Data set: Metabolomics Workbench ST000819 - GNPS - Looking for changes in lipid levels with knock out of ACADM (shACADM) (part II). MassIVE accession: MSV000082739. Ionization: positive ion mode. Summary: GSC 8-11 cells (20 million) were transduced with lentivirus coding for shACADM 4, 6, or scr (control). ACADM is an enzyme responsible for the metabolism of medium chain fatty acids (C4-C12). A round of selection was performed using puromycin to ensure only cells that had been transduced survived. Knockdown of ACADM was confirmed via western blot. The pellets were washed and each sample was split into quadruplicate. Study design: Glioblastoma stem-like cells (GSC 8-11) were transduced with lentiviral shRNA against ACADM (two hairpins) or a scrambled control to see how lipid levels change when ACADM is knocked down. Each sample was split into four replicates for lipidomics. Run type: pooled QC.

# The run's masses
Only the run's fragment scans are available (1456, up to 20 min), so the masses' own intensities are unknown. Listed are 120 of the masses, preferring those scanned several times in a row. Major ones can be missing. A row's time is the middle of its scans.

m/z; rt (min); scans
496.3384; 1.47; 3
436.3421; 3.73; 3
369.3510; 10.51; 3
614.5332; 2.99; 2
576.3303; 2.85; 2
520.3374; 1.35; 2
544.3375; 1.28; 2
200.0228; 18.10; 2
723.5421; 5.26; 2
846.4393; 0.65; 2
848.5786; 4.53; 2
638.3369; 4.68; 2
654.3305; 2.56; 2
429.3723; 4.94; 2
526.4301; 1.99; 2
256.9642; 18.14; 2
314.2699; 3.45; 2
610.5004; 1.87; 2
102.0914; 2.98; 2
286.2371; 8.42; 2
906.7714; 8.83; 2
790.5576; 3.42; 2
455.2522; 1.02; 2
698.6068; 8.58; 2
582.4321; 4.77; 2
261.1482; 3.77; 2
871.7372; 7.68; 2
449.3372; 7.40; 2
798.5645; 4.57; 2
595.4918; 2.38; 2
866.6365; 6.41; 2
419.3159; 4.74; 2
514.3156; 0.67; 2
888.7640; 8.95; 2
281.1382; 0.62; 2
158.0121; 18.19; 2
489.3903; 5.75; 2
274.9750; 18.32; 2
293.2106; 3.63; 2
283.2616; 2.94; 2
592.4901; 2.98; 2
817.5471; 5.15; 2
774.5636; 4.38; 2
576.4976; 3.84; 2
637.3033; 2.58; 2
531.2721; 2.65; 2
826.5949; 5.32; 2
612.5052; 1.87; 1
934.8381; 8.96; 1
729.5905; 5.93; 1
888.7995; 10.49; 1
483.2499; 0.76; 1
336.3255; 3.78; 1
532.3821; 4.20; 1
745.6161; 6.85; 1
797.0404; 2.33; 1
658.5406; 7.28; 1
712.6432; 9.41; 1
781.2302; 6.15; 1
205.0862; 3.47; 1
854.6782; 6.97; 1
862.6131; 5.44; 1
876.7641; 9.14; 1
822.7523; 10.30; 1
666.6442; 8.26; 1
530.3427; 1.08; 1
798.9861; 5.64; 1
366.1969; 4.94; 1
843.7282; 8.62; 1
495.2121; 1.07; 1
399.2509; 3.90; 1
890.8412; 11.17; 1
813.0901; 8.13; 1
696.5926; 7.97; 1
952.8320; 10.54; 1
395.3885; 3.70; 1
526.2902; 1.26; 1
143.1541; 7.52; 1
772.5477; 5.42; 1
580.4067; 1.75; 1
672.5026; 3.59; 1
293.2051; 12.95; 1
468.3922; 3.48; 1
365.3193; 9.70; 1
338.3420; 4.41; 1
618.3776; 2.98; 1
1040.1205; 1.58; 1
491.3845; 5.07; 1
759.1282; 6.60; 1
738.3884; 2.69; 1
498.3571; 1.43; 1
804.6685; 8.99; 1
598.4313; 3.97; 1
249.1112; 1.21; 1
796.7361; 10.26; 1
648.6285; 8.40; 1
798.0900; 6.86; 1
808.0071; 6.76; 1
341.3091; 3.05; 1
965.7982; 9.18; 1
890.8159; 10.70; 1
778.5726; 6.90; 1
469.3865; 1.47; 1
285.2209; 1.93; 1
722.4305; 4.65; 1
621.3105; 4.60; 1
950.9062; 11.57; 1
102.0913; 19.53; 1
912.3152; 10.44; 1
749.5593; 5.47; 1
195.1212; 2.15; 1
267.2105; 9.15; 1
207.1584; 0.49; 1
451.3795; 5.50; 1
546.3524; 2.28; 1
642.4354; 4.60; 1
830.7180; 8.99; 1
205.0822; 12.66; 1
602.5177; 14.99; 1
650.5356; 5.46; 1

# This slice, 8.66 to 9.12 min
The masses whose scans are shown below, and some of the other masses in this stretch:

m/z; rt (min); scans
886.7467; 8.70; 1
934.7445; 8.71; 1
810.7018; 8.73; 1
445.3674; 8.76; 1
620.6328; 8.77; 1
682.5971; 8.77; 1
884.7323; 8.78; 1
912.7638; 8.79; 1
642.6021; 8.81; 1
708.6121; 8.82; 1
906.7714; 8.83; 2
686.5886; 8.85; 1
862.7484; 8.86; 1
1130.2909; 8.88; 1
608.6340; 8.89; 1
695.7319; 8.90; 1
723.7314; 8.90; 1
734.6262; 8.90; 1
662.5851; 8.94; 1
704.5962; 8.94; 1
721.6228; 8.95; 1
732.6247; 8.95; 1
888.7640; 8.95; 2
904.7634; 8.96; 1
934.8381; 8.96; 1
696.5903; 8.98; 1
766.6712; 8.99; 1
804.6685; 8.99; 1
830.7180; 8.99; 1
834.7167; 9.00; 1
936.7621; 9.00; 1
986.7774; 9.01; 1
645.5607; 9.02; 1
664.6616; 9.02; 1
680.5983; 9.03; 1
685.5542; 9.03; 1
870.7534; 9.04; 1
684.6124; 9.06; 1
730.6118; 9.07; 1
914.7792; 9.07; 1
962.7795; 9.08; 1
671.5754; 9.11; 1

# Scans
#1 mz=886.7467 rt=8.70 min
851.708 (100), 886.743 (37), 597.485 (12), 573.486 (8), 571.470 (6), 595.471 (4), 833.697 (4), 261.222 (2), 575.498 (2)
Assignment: Ion formula probably C55H100NO7+.
Peaks: 571.470 C37H63O4+ | 573.486 C37H65O4+ | 597.485 C39H65O4+ | 851.708 C55H95O6+ loss of H2O + NH3 | 886.743 C55H100NO7+ precursor

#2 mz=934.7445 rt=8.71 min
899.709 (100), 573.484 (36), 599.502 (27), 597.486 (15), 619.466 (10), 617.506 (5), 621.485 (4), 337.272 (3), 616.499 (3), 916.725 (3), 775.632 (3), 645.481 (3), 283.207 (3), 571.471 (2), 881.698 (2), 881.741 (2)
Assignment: Ion formula C57H101NNaO7+; adduct and structure open. Another ion of the same compound would help confirm this.
Peaks: 573.484 C35H66NaO4+

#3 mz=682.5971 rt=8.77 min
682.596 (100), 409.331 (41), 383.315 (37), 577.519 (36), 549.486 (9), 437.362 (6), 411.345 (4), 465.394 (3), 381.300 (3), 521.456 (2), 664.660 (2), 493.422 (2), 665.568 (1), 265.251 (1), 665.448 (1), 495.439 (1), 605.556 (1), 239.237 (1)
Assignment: [M+NH4]+ of TG 38:1, C41H76O6 (rule-based lipid annotation).
Peaks: 381.300 C23H41O4+ | 383.315 C23H43O4+ | 409.331 C25H45O4+ | 411.345 C25H47O4+ | 437.362 C27H49O4+ | 465.394 C29H53O4+ | 521.456 C33H61O4+ loss of C8H19NO2 | 549.486 C35H65O4+ loss of C6H15NO2 | 577.519 C37H69O4+ loss of C4H11NO2 | 682.596 C41H80NO6+ precursor

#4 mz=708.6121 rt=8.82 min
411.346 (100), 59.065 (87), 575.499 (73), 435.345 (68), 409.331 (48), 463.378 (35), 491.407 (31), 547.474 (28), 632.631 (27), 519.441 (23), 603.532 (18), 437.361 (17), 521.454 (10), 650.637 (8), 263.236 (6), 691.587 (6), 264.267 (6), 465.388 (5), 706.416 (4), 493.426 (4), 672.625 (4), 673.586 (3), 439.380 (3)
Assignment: Ion formula C43H82NO6+; adduct and structure open. Likely class: Glycerolipids.
Peaks: 263.236 C18H31O+ | 409.331 C25H45O4+ | 411.346 C25H47O4+ | 435.345 C27H47O4+ | 437.361 C27H49O4+ | 463.378 C29H51O4+ | 519.441 C33H59O4+ loss of C10H23NO2 | 547.474 C35H63O4+ loss of C8H19NO2 | 603.532 C39H71O4+ loss of C4H11NO2 | 691.587 C43H79O6+ loss of NH3

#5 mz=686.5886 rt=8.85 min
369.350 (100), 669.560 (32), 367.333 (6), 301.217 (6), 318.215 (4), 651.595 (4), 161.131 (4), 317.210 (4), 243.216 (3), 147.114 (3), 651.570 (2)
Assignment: Fragments are those of a cholesteryl ester. Mass fits CE 20:6, C47H72O2, as [M+NH4]+.
Peaks: 301.217 C20H29O2+ | 369.350 C27H45+ | 669.560 C47H73O2+ loss of NH3

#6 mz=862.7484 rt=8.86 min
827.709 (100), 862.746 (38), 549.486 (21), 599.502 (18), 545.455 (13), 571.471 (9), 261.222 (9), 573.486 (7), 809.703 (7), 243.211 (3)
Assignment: C53H100NO7+; most likely C53H96O7 as [M+NH4]+. No structure assigned.
Peaks: 261.222 C18H29O+ | 545.455 C35H61O4+ | 549.486 C35H65O4+ | 573.486 C37H65O4+ | 809.703 C53H93O5+ loss of 2 H2O + NH3 | 827.709 C53H95O6+ loss of H2O + NH3 | 862.746 C53H100NO7+ precursor

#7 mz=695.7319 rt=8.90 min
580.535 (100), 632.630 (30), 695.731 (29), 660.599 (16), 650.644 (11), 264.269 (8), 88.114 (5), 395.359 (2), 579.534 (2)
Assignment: Likely inorganic or metal-containing ion.

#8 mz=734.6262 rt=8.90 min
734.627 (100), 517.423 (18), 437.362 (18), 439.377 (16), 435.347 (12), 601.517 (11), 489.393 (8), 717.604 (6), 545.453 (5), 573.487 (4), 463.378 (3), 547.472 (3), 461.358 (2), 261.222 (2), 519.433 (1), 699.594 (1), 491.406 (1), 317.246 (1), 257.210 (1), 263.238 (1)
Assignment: Level 3: TG 42:3 | C45H80O6 | [M+NH4]+.
Peaks: 261.222 C18H29O+ | 435.347 C27H47O4+ | 437.362 C27H49O4+ | 439.377 C27H51O4+ | 463.378 C29H51O4+ | 489.393 C31H53O4+ | 517.423 C33H57O4+ | 547.472 C35H63O4+ loss of C10H21NO2 | 573.487 C37H65O4+ loss of C8H19NO2 | 601.517 C39H69O4+ loss of C6H15NO2 | 699.594 C45H79O5+ loss of H2O + NH3 | 717.604 C45H81O6+ loss of NH3 | 734.627 C45H84NO6+ precursor

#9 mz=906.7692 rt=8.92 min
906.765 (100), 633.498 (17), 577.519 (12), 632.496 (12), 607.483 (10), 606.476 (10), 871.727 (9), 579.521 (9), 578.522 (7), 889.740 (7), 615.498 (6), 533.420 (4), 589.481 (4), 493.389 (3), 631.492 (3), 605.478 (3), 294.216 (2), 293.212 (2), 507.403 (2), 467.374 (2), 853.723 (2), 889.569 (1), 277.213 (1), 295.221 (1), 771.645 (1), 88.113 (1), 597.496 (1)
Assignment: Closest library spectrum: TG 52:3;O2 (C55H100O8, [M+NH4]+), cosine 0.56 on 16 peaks; too weak to name it. No confident formula.

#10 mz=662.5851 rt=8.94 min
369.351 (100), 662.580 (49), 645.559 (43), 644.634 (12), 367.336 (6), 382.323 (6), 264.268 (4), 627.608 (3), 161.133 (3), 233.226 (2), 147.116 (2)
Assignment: CE 18:4, C45H72O2, [M+NH4]+; cholesteryl ester by its class-specific fragments.
Peaks: 367.336 C27H43+ | 369.351 C27H45+ | 645.559 C45H73O2+ loss of NH3

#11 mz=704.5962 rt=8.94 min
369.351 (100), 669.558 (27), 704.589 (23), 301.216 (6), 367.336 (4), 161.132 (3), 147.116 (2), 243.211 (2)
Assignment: Lipid CE 20:5;O (C47H74O3, [M+NH4]+); chains and positions are not fixed.
Peaks: 301.216 C20H29O2+ | 367.336 C27H43+ | 369.351 C27H45+ | 669.558 C47H73O2+ loss of H2O + NH3

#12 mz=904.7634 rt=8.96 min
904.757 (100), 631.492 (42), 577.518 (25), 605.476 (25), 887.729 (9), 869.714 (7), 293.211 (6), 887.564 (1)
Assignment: [M+NH4]+ of C55H98O8. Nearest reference: TG 52:4;O2; the fit is partial. Compound class: triacylglycerol.
Peaks: 293.211 C18H29O3+ | 577.518 C37H69O4+ | 605.476 C37H65O6+ | 631.492 C39H67O6+ | 904.757 C55H102NO8+ precursor

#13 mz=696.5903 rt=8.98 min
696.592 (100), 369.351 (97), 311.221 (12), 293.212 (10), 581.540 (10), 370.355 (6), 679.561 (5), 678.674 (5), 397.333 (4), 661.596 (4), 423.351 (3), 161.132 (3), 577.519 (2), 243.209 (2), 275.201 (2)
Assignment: C45H78NO4+; most likely C45H74O4 as [M+NH4]+. No structure assigned. Likely class: Steroids and steroid derivatives.
Peaks: 293.212 C18H29O3+ | 311.221 C18H31O4+ | 369.351 C27H45+ | 397.333 C24H45O4+ | 696.592 C45H78NO4+ precursor

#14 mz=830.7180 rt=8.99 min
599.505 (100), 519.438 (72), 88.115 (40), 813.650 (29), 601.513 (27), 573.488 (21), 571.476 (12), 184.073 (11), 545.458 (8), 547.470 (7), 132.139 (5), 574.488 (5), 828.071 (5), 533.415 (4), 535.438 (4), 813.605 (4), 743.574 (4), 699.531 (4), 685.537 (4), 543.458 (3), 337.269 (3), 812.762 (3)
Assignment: triacylglycerol; TG 49:4; C52H92O6; [M+NH4]+.
Peaks: 132.139 C7H18NO+ | 519.438 C33H59O4+ | 535.438 C33H59O5+ | 545.458 C35H61O4+ | 547.470 C35H63O4+ | 573.488 C37H65O4+ | 599.505 C39H67O4+

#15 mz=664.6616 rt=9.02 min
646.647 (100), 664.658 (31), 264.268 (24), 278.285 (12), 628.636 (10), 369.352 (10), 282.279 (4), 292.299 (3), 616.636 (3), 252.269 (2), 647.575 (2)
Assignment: Ion formula C43H86NO3+; adduct and structure open. Likely class: Sphingolipids.
Peaks: 264.268 C18H34N+ | 278.285 C19H36N+ | 282.279 C18H36NO+ | 628.636 C43H82NO+ loss of 2 H2O | 646.647 C43H84NO2+ loss of H2O | 664.658 C43H86NO3+ precursor

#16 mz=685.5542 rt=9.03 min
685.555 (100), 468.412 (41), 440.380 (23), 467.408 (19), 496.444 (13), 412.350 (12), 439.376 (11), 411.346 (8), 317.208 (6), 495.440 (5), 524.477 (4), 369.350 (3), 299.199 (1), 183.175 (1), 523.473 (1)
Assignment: Ion formula C45H74NaO3+; adduct and structure open. Another ion of the same compound would help confirm this.

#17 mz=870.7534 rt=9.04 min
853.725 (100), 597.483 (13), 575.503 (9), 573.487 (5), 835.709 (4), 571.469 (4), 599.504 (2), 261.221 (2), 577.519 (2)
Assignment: C55H100NO6+; most likely C55H96O6 as [M+NH4]+. No structure assigned. Likely class: Glycerolipids.
Peaks: 573.487 C37H65O4+ | 575.503 C37H67O4+ | 853.725 C55H97O6+ loss of NH3

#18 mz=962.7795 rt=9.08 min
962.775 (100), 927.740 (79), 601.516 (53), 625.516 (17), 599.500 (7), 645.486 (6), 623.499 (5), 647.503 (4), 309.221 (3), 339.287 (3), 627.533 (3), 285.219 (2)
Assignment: Ion formula probably C59H105NNaO7+. Another ion of the same compound would help confirm this.
Peaks: 623.499 C39H68NaO4+ | 645.486 C41H66NaO4+ | 647.503 C41H68NaO4+ | 962.775 C59H105NNaO7+ precursor

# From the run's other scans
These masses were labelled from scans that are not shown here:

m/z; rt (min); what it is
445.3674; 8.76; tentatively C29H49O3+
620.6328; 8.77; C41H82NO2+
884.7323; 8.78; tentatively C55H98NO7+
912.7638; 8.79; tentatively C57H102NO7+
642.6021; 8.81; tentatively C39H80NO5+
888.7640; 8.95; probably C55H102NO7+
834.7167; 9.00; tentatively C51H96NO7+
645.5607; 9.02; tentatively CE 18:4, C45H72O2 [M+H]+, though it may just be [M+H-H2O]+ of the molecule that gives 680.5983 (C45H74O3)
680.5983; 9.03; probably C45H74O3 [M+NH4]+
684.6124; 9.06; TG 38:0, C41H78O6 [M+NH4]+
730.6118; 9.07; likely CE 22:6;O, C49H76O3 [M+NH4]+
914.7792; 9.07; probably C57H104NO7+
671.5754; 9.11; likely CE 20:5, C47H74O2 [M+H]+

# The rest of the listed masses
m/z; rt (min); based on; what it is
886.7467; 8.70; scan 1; tentatively C55H100NO7+
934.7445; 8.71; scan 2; probably C57H101NNaO7+
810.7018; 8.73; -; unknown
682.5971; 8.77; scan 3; TG 38:1, C41H76O6 [M+NH4]+
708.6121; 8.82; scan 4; C43H82NO6+
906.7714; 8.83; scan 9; unknown
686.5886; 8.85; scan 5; CE 20:6, C47H72O2 [M+NH4]+
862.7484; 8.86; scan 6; probably C53H96O7 [M+NH4]+
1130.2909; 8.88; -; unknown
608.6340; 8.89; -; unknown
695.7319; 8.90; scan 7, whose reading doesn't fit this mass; unknown
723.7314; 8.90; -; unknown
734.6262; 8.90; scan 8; TG 42:3, C45H80O6 [M+NH4]+
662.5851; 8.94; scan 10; CE 18:4, C45H72O2 [M+NH4]+
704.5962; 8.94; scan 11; CE 20:5;O, C47H74O3 [M+NH4]+
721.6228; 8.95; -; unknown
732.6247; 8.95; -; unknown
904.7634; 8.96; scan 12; tentatively TG 52:4;O2 or an isomer, C55H98O8 [M+NH4]+
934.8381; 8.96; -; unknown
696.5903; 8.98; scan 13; probably C45H74O4 [M+NH4]+
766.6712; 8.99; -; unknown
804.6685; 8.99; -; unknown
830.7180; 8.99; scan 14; TG 49:4, C52H92O6 [M+NH4]+
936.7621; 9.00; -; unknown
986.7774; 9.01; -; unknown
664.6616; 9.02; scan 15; C43H86NO3+
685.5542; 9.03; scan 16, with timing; probably [M+Na]+ of the molecule that gives 680.5983 (C45H74O3)
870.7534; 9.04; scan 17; probably C55H96O6 [M+NH4]+
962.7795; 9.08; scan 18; tentatively C59H105NNaO7+

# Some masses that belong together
- At 9.03 min, 2 masses probably come from one molecule, C45H74O3: 680.5983 [M+NH4]+ and 685.5542 [M+Na]+.